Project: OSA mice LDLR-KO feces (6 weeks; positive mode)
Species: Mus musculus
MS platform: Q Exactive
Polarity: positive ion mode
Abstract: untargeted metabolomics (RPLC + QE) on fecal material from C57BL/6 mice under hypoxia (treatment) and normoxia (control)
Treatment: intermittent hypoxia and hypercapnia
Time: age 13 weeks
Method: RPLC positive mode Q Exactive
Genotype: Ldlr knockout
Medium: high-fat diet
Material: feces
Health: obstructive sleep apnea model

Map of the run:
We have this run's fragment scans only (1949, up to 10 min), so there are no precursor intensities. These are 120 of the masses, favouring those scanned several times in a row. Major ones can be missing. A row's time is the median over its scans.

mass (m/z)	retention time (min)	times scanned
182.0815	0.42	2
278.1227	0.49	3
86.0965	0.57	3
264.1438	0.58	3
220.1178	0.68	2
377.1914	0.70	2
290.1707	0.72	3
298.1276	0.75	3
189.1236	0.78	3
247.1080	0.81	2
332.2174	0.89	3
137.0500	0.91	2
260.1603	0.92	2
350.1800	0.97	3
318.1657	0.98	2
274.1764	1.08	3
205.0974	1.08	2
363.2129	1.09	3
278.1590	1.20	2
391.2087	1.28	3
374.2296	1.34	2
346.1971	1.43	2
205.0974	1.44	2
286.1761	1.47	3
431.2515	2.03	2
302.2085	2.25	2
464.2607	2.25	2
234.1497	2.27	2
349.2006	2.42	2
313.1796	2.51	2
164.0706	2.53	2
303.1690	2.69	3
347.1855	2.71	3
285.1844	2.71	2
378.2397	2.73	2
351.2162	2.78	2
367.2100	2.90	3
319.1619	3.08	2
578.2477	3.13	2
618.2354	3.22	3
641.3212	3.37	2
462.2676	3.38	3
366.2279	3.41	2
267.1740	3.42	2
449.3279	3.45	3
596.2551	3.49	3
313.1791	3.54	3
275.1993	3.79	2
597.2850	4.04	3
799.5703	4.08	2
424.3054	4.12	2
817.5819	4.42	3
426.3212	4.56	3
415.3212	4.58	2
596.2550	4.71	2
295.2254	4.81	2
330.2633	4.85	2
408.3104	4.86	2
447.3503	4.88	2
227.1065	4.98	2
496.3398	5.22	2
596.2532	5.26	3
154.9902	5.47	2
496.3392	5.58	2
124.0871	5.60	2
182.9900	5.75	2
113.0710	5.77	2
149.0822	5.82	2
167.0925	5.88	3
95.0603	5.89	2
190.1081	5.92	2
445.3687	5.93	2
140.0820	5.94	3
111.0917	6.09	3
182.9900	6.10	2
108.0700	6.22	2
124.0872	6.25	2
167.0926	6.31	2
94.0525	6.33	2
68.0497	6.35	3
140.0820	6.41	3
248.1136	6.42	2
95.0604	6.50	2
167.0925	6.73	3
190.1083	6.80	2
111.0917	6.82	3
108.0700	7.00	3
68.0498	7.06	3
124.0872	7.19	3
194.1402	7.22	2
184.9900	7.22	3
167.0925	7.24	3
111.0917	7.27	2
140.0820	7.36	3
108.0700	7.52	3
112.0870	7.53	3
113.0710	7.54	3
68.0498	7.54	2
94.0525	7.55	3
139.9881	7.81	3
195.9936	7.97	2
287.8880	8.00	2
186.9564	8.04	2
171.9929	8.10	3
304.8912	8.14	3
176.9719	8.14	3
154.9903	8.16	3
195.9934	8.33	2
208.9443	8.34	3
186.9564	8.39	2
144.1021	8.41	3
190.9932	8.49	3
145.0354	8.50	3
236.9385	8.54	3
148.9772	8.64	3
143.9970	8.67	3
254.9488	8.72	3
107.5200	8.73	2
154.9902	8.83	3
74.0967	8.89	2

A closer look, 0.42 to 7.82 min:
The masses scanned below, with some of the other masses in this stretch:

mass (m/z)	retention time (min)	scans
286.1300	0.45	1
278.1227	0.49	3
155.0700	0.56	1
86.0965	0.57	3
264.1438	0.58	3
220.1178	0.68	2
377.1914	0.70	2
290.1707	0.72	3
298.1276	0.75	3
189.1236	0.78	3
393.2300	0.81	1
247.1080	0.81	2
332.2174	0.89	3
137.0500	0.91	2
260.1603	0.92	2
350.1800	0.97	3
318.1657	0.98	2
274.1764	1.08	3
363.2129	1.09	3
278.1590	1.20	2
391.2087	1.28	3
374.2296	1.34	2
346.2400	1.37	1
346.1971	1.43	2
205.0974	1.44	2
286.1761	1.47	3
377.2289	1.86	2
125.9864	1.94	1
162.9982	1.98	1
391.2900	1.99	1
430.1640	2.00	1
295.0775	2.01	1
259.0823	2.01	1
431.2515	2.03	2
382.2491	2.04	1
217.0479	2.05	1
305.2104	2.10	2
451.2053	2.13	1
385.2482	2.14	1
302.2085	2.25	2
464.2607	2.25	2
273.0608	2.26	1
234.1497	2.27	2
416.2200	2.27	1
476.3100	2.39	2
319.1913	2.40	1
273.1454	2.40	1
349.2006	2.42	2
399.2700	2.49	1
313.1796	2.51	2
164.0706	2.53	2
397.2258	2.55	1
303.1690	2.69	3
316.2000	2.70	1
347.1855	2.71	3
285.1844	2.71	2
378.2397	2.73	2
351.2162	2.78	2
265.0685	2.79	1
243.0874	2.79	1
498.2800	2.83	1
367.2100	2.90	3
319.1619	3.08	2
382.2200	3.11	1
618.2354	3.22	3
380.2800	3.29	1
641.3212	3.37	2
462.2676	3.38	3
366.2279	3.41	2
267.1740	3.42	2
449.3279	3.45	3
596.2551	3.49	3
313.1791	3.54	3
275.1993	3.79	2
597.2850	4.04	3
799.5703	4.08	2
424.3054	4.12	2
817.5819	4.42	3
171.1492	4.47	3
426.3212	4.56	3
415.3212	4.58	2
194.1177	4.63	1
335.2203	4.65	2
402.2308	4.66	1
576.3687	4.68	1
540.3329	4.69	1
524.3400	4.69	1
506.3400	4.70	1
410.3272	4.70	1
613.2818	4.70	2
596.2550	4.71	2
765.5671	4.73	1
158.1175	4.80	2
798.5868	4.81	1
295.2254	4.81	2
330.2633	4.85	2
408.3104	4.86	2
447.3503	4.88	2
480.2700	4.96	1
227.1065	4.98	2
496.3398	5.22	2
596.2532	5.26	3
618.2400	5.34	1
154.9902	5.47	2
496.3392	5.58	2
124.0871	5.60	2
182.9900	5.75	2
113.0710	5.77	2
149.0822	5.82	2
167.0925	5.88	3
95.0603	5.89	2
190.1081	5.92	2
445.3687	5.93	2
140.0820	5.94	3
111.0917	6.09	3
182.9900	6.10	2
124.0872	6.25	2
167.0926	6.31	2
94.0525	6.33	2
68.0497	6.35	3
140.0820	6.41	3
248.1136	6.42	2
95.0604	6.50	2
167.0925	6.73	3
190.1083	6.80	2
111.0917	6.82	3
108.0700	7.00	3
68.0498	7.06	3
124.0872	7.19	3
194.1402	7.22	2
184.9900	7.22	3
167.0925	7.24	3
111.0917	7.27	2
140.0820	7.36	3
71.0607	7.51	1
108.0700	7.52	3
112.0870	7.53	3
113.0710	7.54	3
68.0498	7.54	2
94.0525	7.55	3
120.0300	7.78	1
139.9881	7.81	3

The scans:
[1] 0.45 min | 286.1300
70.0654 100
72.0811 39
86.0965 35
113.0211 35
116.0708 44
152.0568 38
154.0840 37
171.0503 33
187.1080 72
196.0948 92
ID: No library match. Formula: undetermined. Small ions: 116.0708 C5H10NO2+, 86.0965 C5H12N+, 72.0811 C4H10N+, 70.0654 C4H8N+. Commonly read as 86.0965 (leucine or isoleucine immonium), 70.0654 (proline immonium), though other structures fit.

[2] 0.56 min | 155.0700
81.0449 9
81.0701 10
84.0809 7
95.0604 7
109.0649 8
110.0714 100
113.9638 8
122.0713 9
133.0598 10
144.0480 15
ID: Ion formula probably C8H11O3+. Another ion of the same compound would help confirm this.

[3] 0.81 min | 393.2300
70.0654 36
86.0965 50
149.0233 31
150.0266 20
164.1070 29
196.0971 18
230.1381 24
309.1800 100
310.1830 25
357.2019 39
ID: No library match. Formula: undetermined. Small ions: 86.0965 C5H12N+, 70.0654 C4H8N+. Commonly read as 86.0965 (leucine or isoleucine immonium), 70.0654 (proline immonium), though other structures fit.

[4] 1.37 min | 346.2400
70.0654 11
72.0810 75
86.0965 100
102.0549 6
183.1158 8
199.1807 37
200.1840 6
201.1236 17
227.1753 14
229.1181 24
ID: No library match. Formula: undetermined. Small ions: 102.0549 C4H8NO2+, 86.0965 C5H12N+, 72.0810 C4H10N+, 70.0654 C4H8N+. Commonly read as 86.0965 (leucine or isoleucine immonium), though other structures fit.

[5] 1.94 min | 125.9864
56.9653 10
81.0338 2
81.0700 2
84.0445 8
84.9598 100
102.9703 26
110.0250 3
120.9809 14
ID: Reads as calcium adduct ion (CaC3H4NO2+). Confidence 0.65.

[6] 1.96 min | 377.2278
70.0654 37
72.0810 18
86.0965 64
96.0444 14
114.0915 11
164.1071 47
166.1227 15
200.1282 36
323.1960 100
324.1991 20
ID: C17H33N2O7+; most likely C17H32N2O7 as [M+H]+. No structure assigned. Confidence 0.88.
Peak formulas, by exact mass: 70.0654 = C4H8N+ | 72.0810 = C4H10N+ | 86.0965 = C5H12N+ | 96.0444 = C5H6NO+ | 114.0915 = C6H12NO+ | 164.1071 = C10H14NO+ | 166.1227 = C10H16NO+ | 200.1282 = C10H18NO3+ (loss of C7H15NO4) | 323.1960 = C17H27N2O4+ (loss of 3 H2O)

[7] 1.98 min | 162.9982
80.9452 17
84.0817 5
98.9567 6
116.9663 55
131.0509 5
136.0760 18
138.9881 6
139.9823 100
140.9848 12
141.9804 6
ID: Reads as inorganic or metal-containing ion. Confidence 0.80.

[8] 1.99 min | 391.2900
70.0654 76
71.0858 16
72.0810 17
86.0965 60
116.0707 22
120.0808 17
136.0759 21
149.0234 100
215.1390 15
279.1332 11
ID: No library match. Formula: undetermined. Small ions: 120.0808 C8H10N+, 116.0707 C5H10NO2+, 86.0965 C5H12N+, 72.0810 C4H10N+, 71.0858 C5H11+, 70.0654 C4H8N+. Commonly read as 120.0808 (phenylalanine immonium), 86.0965 (leucine or isoleucine immonium), 70.0654 (proline immonium), though other structures fit.

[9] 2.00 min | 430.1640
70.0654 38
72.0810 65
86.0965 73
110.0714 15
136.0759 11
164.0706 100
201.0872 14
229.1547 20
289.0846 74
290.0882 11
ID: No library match. Formula candidates: C18H28N3O7S+, score 0.15. Small ions: 86.0965 C5H12N+, 72.0810 C4H10N+, 70.0654 C4H8N+. Commonly read as 86.0965 (leucine or isoleucine immonium), 70.0654 (proline immonium), though other structures fit.

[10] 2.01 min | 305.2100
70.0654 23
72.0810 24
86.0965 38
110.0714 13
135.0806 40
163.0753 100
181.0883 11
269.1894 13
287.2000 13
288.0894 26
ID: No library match. Formula: undetermined. Neutral losses: H2O to 287.2000, 2 H2O to 269.1894. Small ions: 86.0965 C5H12N+, 72.0810 C4H10N+, 70.0654 C4H8N+. Commonly read as 86.0965 (leucine or isoleucine immonium), 70.0654 (proline immonium), though other structures fit.

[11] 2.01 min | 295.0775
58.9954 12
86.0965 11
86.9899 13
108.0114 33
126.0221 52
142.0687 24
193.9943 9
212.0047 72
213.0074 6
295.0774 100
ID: C10H19N2O4S2+; most likely C10H18N2O4S2 as [M+H]+. No structure assigned. Confidence 0.81.
Peak formulas, by exact mass: 58.9954 = C2H3S+ | 86.0965 = C5H12N+ | 86.9899 = C3H3OS+ | 108.0114 = C2H6NO2S+ (loss of C8H13NO2S) | 126.0221 = C2H8NO3S+ (loss of C8H11NOS) | 142.0687 = C7H12NS+ (loss of C3H7NO4S) | 193.9943 = C5H8NO3S2+ (loss of C5H11NO) | 212.0047 = C5H10NO4S2+ (loss of C5H9N) | 295.0774 = C10H19N2O4S2+ precursor
Structure candidates for C10H18N2O4S2 [M+H]+, most likely first: CCC(C)C1=NC(C(=O)NCCS(=O)(=O)O)CS1: 0.48 | not listed: 0.52

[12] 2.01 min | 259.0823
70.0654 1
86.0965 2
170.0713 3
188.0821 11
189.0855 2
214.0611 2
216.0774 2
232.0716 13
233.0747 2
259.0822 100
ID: C12H11N4O3+; most likely C12H10N4O3 as [M+H]+. No structure assigned. Confidence 0.85. Class: Pteridines and derivatives.
Peak formulas, by exact mass: 170.0713 = C10H8N3+ (loss of C2H3NO3) | 188.0821 = C10H10N3O+ (loss of C2HNO2) | 214.0611 = C11H8N3O2+ (loss of CH3NO) | 216.0774 = C11H10N3O2+ (loss of HNCO) | 232.0716 = C11H10N3O3+ (loss of HCN) | 259.0822 = C12H11N4O3+ precursor
Structure candidates for C12H10N4O3 [M+H]+, most likely first: 11-hydroxylumichrome, Cc1cc2nc3[nH]c(=O)[nH]c(=O)c3nc2cc1CO: 0.17 | 8-methoxy-7-methyl-1H-benzo[g]pteridine-2,4-dione, COc1cc2nc3[nH]c(=O)[nH]c(=O)c3nc2cc1C: 0.04 | 8-(hydroxymethyl)-7-methyl-1H-benzo[g]pteridine-2,4-dione, Cc1cc2nc3c(=O)[nH]c(=O)nc-3[nH]c2cc1CO (in silico): 0.03 | not listed: 0.76

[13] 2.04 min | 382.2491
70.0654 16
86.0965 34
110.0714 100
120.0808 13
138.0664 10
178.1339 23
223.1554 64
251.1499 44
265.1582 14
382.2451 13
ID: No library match. Formula: undetermined. Small ions: 120.0808 C8H10N+, 86.0965 C5H12N+, 70.0654 C4H8N+. Commonly read as 86.0965 (leucine or isoleucine immonium), 70.0654 (proline immonium), though other structures fit.

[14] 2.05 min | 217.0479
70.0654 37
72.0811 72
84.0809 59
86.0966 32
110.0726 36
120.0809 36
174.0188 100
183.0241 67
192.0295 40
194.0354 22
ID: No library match. Formula: undetermined. Small ions: 84.0809 C5H10N+, 72.0811 C4H10N+, 70.0654 C4H8N+. Commonly read as 84.0809 (lysine or pipecolate immonium), 70.0654 (proline immonium), though other structures fit.

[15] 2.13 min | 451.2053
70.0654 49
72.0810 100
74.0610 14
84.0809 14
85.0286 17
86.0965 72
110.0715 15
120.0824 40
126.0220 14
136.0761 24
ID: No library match. Formula: undetermined. Small ions: 86.0965 C5H12N+, 85.0286 C4H5O2+, 84.0809 C5H10N+, 74.0610 C3H8NO+, 72.0810 C4H10N+, 70.0654 C4H8N+. Commonly read as 86.0965 (leucine or isoleucine immonium), 70.0654 (proline immonium), though other structures fit.

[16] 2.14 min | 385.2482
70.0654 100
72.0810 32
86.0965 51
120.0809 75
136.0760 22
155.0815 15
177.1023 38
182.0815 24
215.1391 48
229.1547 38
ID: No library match. Formula candidates: C23H33N2O3+, score 0.47. Small ions: 120.0809 C8H10N+, 86.0965 C5H12N+, 72.0810 C4H10N+, 70.0654 C4H8N+. Commonly read as 120.0809 (phenylalanine immonium), 86.0965 (leucine or isoleucine immonium), 70.0654 (proline immonium), though other structures fit.

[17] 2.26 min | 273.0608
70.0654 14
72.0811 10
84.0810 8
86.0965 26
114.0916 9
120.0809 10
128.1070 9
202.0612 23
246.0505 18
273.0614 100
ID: C12H9N4O4+; most likely C12H8N4O4 as [M+H]+. No structure assigned.

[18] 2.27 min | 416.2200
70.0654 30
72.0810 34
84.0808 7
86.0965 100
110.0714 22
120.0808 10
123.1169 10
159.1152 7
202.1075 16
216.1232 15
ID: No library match. Formula: undetermined. Small ions: 123.1169 C9H15+, 120.0808 C8H10N+, 86.0965 C5H12N+, 84.0808 C5H10N+, 72.0810 C4H10N+, 70.0654 C4H8N+. Commonly read as 86.0965 (leucine or isoleucine immonium), 70.0654 (proline immonium), though other structures fit.

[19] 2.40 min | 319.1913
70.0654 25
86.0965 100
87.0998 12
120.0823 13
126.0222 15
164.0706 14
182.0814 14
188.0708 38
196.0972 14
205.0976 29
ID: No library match. Formula: undetermined. Small ions: 86.0965 C5H12N+, 70.0654 C4H8N+. Commonly read as 86.0965 (leucine or isoleucine immonium), 70.0654 (proline immonium), though other structures fit.

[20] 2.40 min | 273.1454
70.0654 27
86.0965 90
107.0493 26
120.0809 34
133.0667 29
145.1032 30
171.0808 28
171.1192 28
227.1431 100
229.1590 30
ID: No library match. Formula: undetermined. Neutral losses: C8H13NO5 to 70.0654. Small ions: 120.0809 C8H10N+, 86.0965 C5H12N+, 70.0654 C4H8N+. Commonly read as 120.0809 (phenylalanine immonium), 86.0965 (leucine or isoleucine immonium), 70.0654 (proline immonium), though other structures fit.

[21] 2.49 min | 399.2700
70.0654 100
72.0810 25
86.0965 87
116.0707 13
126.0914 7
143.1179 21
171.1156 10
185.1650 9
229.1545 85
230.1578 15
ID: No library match. Formula: undetermined. Small ions: 116.0707 C5H10NO2+, 86.0965 C5H12N+, 72.0810 C4H10N+, 70.0654 C4H8N+. Commonly read as 86.0965 (leucine or isoleucine immonium), 70.0654 (proline immonium), though other structures fit.

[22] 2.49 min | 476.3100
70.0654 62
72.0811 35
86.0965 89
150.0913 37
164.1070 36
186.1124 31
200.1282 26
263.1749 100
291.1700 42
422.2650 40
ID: Ion formula probably C22H48NNaO6P+. The call may need more than this one scan. Confidence 0.71.
Peak formulas, by exact mass: 70.0654 = C4H8N+ | 72.0811 = C4H10N+ | 86.0965 = C5H12N+ | 150.0913 = C9H12NO+ | 164.1070 = C10H14NO+ | 186.1124 = C9H16NO3+ | 200.1282 = C10H18NO3+ | 291.1700 = C12H29NaO4P+ (loss of C10H19NO2)

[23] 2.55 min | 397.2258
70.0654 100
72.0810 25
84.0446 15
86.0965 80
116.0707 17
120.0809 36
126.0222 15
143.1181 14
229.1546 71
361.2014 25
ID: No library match. Formula: undetermined. Small ions: 120.0809 C8H10N+, 116.0707 C5H10NO2+, 86.0965 C5H12N+, 84.0446 C4H6NO+, 72.0810 C4H10N+, 70.0654 C4H8N+. Commonly read as 120.0809 (phenylalanine immonium), 86.0965 (leucine or isoleucine immonium), 84.0446 (glutamate or glutamine fragment), though other structures fit.

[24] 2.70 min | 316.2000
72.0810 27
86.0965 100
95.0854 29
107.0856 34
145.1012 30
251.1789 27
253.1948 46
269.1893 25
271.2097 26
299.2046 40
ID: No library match. Formula: undetermined. Small ions: 145.1012 C11H13+, 107.0856 C8H11+, 95.0854 C7H11+, 86.0965 C5H12N+, 72.0810 C4H10N+. Commonly read as 86.0965 (leucine or isoleucine immonium), though other structures fit.

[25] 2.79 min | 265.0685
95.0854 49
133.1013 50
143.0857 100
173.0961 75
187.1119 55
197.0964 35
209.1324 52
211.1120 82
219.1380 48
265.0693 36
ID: Ion formula probably C12H10N4NaO2+. Another ion of the same compound would help confirm this. Some main peaks are unassigned, so the spectrum may be mixed.

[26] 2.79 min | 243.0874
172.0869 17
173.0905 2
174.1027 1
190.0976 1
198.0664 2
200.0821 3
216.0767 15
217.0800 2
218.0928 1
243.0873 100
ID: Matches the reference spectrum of lumichrome. Formula C12H10N4O2, ion [M+H]+, structure Cc1cc2nc3[nH]c(=O)[nH]c(=O)c3nc2cc1C.
Peak formulas, by exact mass: 172.0869 = C10H10N3+ (loss of C2HNO2) | 198.0664 = C11H8N3O+ (loss of CH3NO) | 200.0821 = C11H10N3O+ (loss of HNCO) | 216.0767 = C11H10N3O2+ (loss of HCN) | 243.0873 = C12H11N4O2+ precursor

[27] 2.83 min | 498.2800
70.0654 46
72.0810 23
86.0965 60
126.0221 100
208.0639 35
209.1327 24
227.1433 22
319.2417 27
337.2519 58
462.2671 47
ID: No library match. Formula candidates: C24H40N3O8+, score 0.14. Small ions: 86.0965 C5H12N+, 72.0810 C4H10N+, 70.0654 C4H8N+. Commonly read as 86.0965 (leucine or isoleucine immonium), 70.0654 (proline immonium), though other structures fit.

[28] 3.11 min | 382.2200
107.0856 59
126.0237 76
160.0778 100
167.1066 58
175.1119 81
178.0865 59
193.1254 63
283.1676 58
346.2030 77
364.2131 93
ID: Ion formula probably C20H32NO6+. Confidence 0.70.
Peak formulas, by exact mass: 107.0856 = C8H11+ | 167.1066 = C10H15O2+ | 175.1119 = C12H15O+ | 178.0865 = C10H12NO2+ | 283.1676 = C19H23O2+ | 346.2030 = C20H28NO4+ (loss of 2 H2O) | 364.2131 = C20H30NO5+ (loss of H2O)

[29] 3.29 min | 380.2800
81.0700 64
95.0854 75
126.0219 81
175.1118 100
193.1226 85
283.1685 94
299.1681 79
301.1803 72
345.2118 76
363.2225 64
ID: The ion is C22H38NO4+. Some main peaks are unassigned, so the spectrum may be mixed.

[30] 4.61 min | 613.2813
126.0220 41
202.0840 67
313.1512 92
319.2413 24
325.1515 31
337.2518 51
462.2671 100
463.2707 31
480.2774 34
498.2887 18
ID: Tentatively 3-Sulfocholyltaurine, CC(CCC(=O)NCCS(=O)(=O)O)C1CCC2C3C(O)CC4CC(OS(=O)(=O)O)CCC4(C)C3CC(O)C12C or a related isomer (C26H45NO10S2, [M+NH4]+). Confidence 0.51.
Peak formulas, by exact mass: 126.0220 = C2H8NO3S+ | 462.2671 = C22H40NO9+ (loss of C4H9NOS2) | 480.2774 = C22H42NO10+ (loss of C4H7NS2) | 498.2887 = C23H48NO6S2+ (loss of C3HNO4)
Structure candidates for C26H45NO10S2 [M+NH4]+, most likely first: 3-Sulfocholyltaurine, CC(CCC(=O)NCCS(=O)(=O)O)C1CCC2C3C(O)CC4CC(OS(=O)(=O)O)CCC4(C)C3CC(O)C12C: 0.16 | CC(CCC(=O)NCCS(=O)(=O)O)C1CCC2C3C(OS(=O)(=O)O)CC4CC(O)CCC4(C)C3CC(O)C12C: 0.04 | not listed: 0.80

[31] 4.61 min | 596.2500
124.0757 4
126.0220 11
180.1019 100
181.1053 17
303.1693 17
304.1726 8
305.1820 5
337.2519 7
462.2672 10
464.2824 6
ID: Ion formula probably C26H46NO10S2+. Confidence 0.53.
Peak formulas, by exact mass: 126.0220 = C2H8NO3S+ | 180.1019 = C10H14NO2+ | 337.2519 = C24H33O+ | 462.2672 = C22H40NO9+ (loss of C4H6OS2) | 464.2824 = C22H42NO9+ (loss of C4H4OS2)

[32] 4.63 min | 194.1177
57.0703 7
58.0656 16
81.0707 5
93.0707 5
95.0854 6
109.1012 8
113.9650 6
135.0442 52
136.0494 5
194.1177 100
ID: Tentatively (4-carboxyphenyl)methyl-trimethylazanium, C[N+](C)(C)Cc1ccc(C(=O)O)cc1 or a related isomer (C11H16NO2, [M]+). Confidence 0.51.
Peak formulas, by exact mass: 57.0703 = C4H9+ (loss of C7H7NO2) | 58.0656 = C3H8N+ (loss of C8H8O2) | 81.0707 = C6H9+ (loss of C5H7NO2) | 93.0707 = C7H9+ (loss of C4H7NO2) | 95.0854 = C7H11+ (loss of C4H5NO2) | 109.1012 = C8H13+ (loss of C3H3NO2) | 135.0442 = C8H7O2+ (loss of C3H9N) | 194.1177 = C11H16NO2+ precursor
Structure candidates for C11H16NO2 [M]+, most likely first: (4-carboxyphenyl)methyl-trimethylazanium, C[N+](C)(C)Cc1ccc(C(=O)O)cc1: 0.27 | not listed: 0.73

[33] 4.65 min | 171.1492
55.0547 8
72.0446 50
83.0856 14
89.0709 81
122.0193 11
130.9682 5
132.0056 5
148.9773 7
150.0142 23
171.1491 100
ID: Tentatively 3-Cyclohexyl-1,1-dimethylurea, CN(C)C(=O)NC1CCCCC1 (C9H18N2O, [M+H]+). Confidence 0.63.
Peak formulas, by exact mass: 55.0547 = C4H7+ (loss of C5H12N2O) | 72.0446 = C3H6NO+ (loss of C6H13N) | 83.0856 = C6H11+ (loss of C3H8N2O) | 89.0709 = C3H9N2O+ (loss of C6H10) | 171.1491 = C9H19N2O+ precursor
Structure candidates for C9H18N2O [M+H]+, most likely first: 3-Cyclohexyl-1,1-dimethylurea, CN(C)C(=O)NC1CCCCC1: 0.63 | not listed: 0.37

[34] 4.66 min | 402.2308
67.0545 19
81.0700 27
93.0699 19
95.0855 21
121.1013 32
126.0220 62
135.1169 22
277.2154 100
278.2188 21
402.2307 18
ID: Tentatively the lipid FA 18:3;O amide of taurine (C20H35NO5S, [M+H]+). Confidence 0.62.
Peak formulas, by exact mass: 67.0545 = C5H7+ | 81.0700 = C6H9+ | 93.0699 = C7H9+ | 95.0855 = C7H11+ | 121.1013 = C9H13+ | 126.0220 = C2H8NO3S+ | 135.1169 = C10H15+ | 277.2154 = C18H29O2+ (loss of C2H7NO3S) | 402.2307 = C20H36NO5S+ precursor

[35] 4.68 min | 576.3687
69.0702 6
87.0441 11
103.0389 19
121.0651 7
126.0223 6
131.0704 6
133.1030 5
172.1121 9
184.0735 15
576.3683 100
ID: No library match. Formula: undetermined. Small ions: 172.1121 C12H14N+, 103.0389 C4H7O3+, 87.0441 C4H7O2+, 69.0702 C5H9+.

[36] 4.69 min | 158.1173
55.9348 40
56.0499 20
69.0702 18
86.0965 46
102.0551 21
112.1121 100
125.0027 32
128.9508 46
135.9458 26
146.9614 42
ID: C8H16NO2+; most likely C8H15NO2 as [M+H]+. No structure assigned. Some main peaks are unassigned, so the spectrum may be mixed.

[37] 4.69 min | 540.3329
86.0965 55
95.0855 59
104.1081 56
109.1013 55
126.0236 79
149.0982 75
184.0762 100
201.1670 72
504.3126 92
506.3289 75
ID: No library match. Formula: undetermined. Neutral losses: 2 H2O to 504.3126. Small ions: 109.1013 C8H13+, 104.1081 C5H14NO+, 95.0855 C7H11+, 86.0965 C5H12N+. Commonly read as 104.1081 (choline), though other structures fit.

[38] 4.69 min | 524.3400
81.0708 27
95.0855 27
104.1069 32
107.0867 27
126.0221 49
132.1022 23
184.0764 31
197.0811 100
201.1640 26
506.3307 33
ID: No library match. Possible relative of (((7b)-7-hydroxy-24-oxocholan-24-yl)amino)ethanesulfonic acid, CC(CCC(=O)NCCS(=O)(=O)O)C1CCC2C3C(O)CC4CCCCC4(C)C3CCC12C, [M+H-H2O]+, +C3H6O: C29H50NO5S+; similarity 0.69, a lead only. Formula: undetermined. Neutral losses: H2O to 506.3307. Small ions: 104.1069 C5H14NO+, 95.0855 C7H11+, 81.0708 C6H9+. Commonly read as 104.1069 (choline), though other structures fit.

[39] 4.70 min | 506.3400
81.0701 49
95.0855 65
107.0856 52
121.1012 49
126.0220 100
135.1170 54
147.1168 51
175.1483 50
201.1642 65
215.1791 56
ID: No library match. Formula candidates: C29H49NO4P+, score 0.10. Small ions: 147.1168 C11H15+, 135.1170 C10H15+, 121.1012 C9H13+, 107.0856 C8H11+, 95.0855 C7H11+, 81.0701 C6H9+.

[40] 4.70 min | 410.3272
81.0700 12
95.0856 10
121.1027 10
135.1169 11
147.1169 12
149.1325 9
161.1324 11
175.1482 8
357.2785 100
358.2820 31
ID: C24H44NO4+; most likely C24H40O4 as [M+NH4]+. No structure assigned. Confidence 0.96.
Peak formulas, by exact mass: 81.0700 = C6H9+ | 95.0856 = C7H11+ | 135.1169 = C10H15+ | 147.1169 = C11H15+ | 149.1325 = C11H17+ | 161.1324 = C12H17+ | 175.1482 = C13H19+ | 357.2785 = C24H37O2+ (loss of 2 H2O + NH3)
Structure candidates for C24H40O4 [M+NH4]+, most likely first: Deoxycholic acid, CC(CCC(=O)O)C1CCC2C3CCC4CC(O)CCC4(C)C3CC(O)C12C: 0.20 | Hyodeoxycholic acid, CC(CCC(=O)O)C1CCC2C3CC(O)C4CC(O)CCC4(C)C3CCC12C: 0.15 | ChenoDeoxyCholic acid, CC(CCC(=O)O)C1CCC2C3C(O)CC4CC(O)CCC4(C)C3CCC12C: 0.11 | CC(CCC(=O)O)C1CCC2C3CCC4CC(O)CCC4(C)C3C(O)CC12C: 0.07 | 1beta,3alpha-Dihydroxy-5beta-cholan-24-oic Acid, CC(CCC(=O)O)C1CCC2C3CCC4CC(O)CC(O)C4(C)C3CCC12C: 0.04 | not listed: 0.43

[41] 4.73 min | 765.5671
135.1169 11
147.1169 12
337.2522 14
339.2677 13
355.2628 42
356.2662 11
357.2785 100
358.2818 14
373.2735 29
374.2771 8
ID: Ion formula probably C48H77O7+. This scan alone may not settle the call. Confidence 0.78.
Peak formulas, by exact mass: 135.1169 = C10H15+ | 147.1169 = C11H15+ | 337.2522 = C24H33O+ | 339.2677 = C24H35O+ | 355.2628 = C24H35O2+ | 357.2785 = C24H37O2+ | 373.2735 = C24H37O3+

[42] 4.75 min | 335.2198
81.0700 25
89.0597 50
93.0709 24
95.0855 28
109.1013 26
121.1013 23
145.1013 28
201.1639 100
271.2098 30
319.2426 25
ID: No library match. Formula: undetermined. Small ions: 145.1013 C11H13+, 121.1013 C9H13+, 109.1013 C8H13+, 95.0855 C7H11+, 93.0709 C7H9+, 89.0597 C4H9O2+, 81.0700 C6H9+. Commonly read as 89.0597 (polyethylene glycol unit), though other structures fit.

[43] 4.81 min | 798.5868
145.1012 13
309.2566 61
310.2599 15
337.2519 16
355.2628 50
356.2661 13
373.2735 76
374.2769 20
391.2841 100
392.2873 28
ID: [2M+NH4]+ of C24H38O4; probably 12-Ketolithocholic acid, CC(CCC(=O)O)C1CCC2C3CCC4CC(O)CCC4(C)C3CC(=O)C12C or a near isomer. Another ion of the same compound would help confirm this. Confidence 0.76.
Peak formulas, by exact mass: 145.1012 = C11H13+ | 309.2566 = C23H33+ | 337.2519 = C24H33O+ | 355.2628 = C24H35O2+ | 373.2735 = C24H37O3+ | 391.2841 = C24H39O4+

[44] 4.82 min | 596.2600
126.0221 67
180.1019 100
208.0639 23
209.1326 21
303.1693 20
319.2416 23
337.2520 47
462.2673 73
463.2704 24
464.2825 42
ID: Tentatively 3-Sulfocholyltaurine, CC(CCC(=O)NCCS(=O)(=O)O)C1CCC2C3C(O)CC4CC(OS(=O)(=O)O)CCC4(C)C3CC(O)C12C or a related isomer (C26H45NO10S2, [M+H]+). Confidence 0.52.
Peak formulas, by exact mass: 126.0221 = C2H8NO3S+ | 180.1019 = C10H14NO2+ | 208.0639 = C7H14NO4S+ | 209.1326 = C16H17+ | 319.2416 = C24H31+ | 337.2520 = C24H33O+ | 462.2673 = C22H40NO9+ (loss of C4H6OS2) | 464.2825 = C22H42NO9+ (loss of C4H4OS2)
Structure candidates for C26H45NO10S2 [M+H]+, most likely first: 3-Sulfocholyltaurine, CC(CCC(=O)NCCS(=O)(=O)O)C1CCC2C3C(O)CC4CC(OS(=O)(=O)O)CCC4(C)C3CC(O)C12C: 0.18 | CC(CCC(=O)NCCS(=O)(=O)O)C1CCC2C3C(OS(=O)(=O)O)CC4CC(O)CCC4(C)C3CC(O)C12C: 0.09 | CC(CCC(=O)NCCS(=O)(=O)O)C1CCC2C3C(OS(=O)(=O)O)C(O)C4CC(O)CCC4(C)C3CCC12C: 0.05 | not listed: 0.68

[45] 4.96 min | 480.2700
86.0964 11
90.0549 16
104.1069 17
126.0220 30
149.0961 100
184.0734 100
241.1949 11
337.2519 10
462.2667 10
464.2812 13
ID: Tentatively the lipid PE 17:1 (C22H42NO8P, [M+H]+). Confidence 0.51.
Peak formulas, by exact mass: 86.0964 = C5H12N+ | 90.0549 = C3H8NO2+ | 104.1069 = C5H14NO+ | 149.0961 = C10H13O+ | 184.0734 = C5H15NO4P+ | 241.1949 = C18H25+ | 337.2519 = C17H38O4P+ (loss of C5H5NO4)

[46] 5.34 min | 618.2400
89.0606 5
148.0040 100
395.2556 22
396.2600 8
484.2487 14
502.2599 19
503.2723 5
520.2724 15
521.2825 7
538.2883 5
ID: Tentatively 3-Sulfocholyltaurine, CC(CCC(=O)NCCS(=O)(=O)O)C1CCC2C3C(O)CC4CC(OS(=O)(=O)O)CCC4(C)C3CC(O)C12C or a related isomer (C26H45NO10S2, [M+Na]+). Confidence 0.51. Class: Steroids and steroid derivatives.
Peak formulas, by exact mass: 89.0606 = C4H9O2+ | 520.2724 = C26H43NNaO6S+ (loss of H2O4S)
Structure candidates for C26H45NO10S2 [M+Na]+, most likely first: 3-Sulfocholyltaurine, CC(CCC(=O)NCCS(=O)(=O)O)C1CCC2C3C(O)CC4CC(OS(=O)(=O)O)CCC4(C)C3CC(O)C12C: 0.13 | CC(CCC(=O)NCCS(=O)(=O)O)C1CCC2C3C(OS(=O)(=O)O)CC4CC(O)CCC4(C)C3CC(O)C12C: 0.09 | CC(CCC(=O)NCCS(=O)(=O)O)C1CCC2C3C(OS(=O)(=O)O)C(O)C4CC(O)CCC4(C)C3CCC12C: 0.07 | not listed: 0.71

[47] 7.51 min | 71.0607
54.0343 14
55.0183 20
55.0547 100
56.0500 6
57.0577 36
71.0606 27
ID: C3H7N2+; most likely C3H6N2 as [M+H]+. No structure assigned.

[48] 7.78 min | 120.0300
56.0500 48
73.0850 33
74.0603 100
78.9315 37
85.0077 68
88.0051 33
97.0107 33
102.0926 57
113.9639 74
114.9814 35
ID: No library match. Formula: undetermined.

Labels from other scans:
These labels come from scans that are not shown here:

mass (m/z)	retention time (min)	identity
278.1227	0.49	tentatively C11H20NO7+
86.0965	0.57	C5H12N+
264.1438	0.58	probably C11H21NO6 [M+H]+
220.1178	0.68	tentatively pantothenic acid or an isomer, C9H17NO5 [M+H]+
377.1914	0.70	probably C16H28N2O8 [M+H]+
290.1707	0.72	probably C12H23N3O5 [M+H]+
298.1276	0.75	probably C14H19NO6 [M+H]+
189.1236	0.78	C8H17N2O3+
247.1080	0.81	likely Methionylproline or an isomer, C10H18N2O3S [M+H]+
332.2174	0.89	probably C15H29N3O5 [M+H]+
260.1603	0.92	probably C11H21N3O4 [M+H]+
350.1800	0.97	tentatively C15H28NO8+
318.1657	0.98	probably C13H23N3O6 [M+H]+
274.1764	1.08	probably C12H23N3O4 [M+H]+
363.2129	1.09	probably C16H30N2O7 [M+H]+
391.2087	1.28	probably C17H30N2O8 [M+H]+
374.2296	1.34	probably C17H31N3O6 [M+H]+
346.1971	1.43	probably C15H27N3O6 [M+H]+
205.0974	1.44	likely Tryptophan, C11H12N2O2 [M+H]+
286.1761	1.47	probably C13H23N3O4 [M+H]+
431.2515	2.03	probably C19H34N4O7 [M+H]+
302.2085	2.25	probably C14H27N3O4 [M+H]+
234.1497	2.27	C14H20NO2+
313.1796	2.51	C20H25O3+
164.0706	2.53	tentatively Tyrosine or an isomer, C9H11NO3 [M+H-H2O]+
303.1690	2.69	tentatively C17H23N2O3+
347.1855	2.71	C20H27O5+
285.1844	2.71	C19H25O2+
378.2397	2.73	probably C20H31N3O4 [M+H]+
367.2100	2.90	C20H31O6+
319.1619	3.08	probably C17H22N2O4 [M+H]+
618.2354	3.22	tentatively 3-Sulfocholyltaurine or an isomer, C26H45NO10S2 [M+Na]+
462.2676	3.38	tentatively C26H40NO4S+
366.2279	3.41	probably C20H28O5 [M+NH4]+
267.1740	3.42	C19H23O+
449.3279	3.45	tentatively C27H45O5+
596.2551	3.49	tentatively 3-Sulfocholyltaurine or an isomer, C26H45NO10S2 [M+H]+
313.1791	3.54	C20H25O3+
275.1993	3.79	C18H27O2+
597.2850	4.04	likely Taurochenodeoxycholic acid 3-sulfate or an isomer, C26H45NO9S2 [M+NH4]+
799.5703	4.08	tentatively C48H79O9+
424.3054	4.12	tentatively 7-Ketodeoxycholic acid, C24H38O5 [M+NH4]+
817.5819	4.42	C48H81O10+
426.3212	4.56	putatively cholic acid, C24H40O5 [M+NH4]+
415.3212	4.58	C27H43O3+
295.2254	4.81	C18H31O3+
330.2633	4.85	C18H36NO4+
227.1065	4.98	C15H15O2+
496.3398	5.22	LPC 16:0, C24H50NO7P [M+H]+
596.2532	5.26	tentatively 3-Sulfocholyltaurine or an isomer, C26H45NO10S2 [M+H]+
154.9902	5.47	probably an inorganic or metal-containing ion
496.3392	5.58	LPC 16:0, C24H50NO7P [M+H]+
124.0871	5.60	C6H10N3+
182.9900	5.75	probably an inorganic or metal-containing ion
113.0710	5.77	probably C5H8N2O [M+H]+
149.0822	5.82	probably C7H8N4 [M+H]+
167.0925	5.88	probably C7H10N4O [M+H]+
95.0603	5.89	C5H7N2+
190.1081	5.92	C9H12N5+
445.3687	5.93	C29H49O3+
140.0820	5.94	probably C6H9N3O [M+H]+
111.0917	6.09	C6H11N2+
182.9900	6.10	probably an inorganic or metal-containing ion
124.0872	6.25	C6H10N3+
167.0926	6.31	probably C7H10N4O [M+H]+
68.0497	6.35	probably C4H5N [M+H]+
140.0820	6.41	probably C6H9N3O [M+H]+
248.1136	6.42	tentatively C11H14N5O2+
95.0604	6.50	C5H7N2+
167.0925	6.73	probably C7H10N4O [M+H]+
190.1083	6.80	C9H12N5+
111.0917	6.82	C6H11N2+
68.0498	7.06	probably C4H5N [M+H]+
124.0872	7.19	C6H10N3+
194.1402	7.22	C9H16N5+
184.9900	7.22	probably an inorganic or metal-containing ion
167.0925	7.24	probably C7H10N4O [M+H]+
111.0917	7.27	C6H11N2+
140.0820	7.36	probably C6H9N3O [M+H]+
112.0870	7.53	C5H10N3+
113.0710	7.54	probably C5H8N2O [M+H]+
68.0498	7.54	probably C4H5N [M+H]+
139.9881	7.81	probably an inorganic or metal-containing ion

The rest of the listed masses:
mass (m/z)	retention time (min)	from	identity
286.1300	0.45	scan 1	unlabelled
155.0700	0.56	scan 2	tentatively C8H11O3+
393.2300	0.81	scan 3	unlabelled
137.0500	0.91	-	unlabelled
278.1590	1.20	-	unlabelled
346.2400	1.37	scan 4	unlabelled
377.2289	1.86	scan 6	probably C17H32N2O7 [M+H]+
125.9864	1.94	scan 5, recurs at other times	probably a calcium adduct ion (perhaps background, or a peak's tail)
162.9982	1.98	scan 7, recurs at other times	probably an inorganic or metal-containing ion (perhaps background, or a peak's tail)
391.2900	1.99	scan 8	unlabelled
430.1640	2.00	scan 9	unlabelled
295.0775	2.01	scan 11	probably C10H18N2O4S2 [M+H]+
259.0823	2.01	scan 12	probably C12H10N4O3 [M+H]+
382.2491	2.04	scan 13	unlabelled
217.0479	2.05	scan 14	unlabelled
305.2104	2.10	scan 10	unlabelled
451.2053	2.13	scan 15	unlabelled
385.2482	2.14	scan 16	unlabelled
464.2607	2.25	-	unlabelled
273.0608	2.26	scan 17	probably C12H8N4O4 [M+H]+
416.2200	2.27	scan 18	unlabelled
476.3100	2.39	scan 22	tentatively C22H48NNaO6P+
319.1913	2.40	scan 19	unlabelled
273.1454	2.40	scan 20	unlabelled
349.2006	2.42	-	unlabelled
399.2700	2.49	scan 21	unlabelled
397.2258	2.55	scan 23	unlabelled
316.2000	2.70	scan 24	unlabelled
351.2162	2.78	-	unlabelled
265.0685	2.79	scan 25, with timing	probably [M+Na]+ of the molecule that gives 243.0874 (putatively lumichrome)
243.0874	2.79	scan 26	putatively lumichrome, C12H10N4O2 [M+H]+
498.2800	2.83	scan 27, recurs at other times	unlabelled (perhaps background, or a peak's tail)
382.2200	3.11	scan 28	tentatively C20H32NO6+
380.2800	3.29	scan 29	probably C22H38NO4+ (the spectrum may be mixed)
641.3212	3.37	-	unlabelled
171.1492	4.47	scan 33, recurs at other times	tentatively 3-Cyclohexyl-1,1-dimethylurea, C9H18N2O [M+H]+ (perhaps background, or a peak's tail)
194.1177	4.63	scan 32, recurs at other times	tentatively (4-carboxyphenyl)methyl-trimethylazanium or an isomer, C11H16NO2 [M]+, usually a lab contaminant (perhaps background, or a peak's tail)
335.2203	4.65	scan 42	unlabelled
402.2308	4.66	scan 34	tentatively FA 18:3;O amide of taurine, C20H35NO5S [M+H]+
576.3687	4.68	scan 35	unlabelled
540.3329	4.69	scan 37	unlabelled
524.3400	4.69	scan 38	unlabelled
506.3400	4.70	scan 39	unlabelled
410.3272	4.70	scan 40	probably C24H40O4 [M+NH4]+
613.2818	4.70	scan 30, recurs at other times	tentatively 3-Sulfocholyltaurine or an isomer, C26H45NO10S2 [M+NH4]+ (perhaps background, or a peak's tail)
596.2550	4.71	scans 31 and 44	tentatively 3-Sulfocholyltaurine or an isomer, C26H45NO10S2 [M+H]+
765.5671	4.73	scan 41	tentatively C48H77O7+
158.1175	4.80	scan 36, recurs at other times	probably C8H15NO2 [M+H]+ (the spectrum may be mixed) (perhaps background, or a peak's tail)
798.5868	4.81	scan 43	likely 12-Ketolithocholic acid or an isomer, C24H38O4 [2M+NH4]+
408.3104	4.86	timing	probably [M+NH4]+ of the molecule that gives 798.5868 (likely 12-Ketolithocholic acid or an isomer)
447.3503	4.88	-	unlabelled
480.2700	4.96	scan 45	tentatively PE 17:1, C22H42NO8P [M+H]+
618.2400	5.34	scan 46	tentatively 3-Sulfocholyltaurine or an isomer, C26H45NO10S2 [M+Na]+
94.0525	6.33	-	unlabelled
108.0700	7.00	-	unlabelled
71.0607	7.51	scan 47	probably C3H6N2 [M+H]+
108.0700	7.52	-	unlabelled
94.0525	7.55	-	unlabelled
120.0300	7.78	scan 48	unlabelled

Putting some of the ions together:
- At 2.79 min, 2 masses probably come from one molecule, putatively lumichrome (C12H10N4O2): 243.0874 [M+H]+ and 265.0685 [M+Na]+.
- At 4.81 min, 2 masses probably come from one molecule, likely 12-Ketolithocholic acid or an isomer (C24H38O4): 798.5868 [2M+NH4]+ and 408.3104 [M+NH4]+.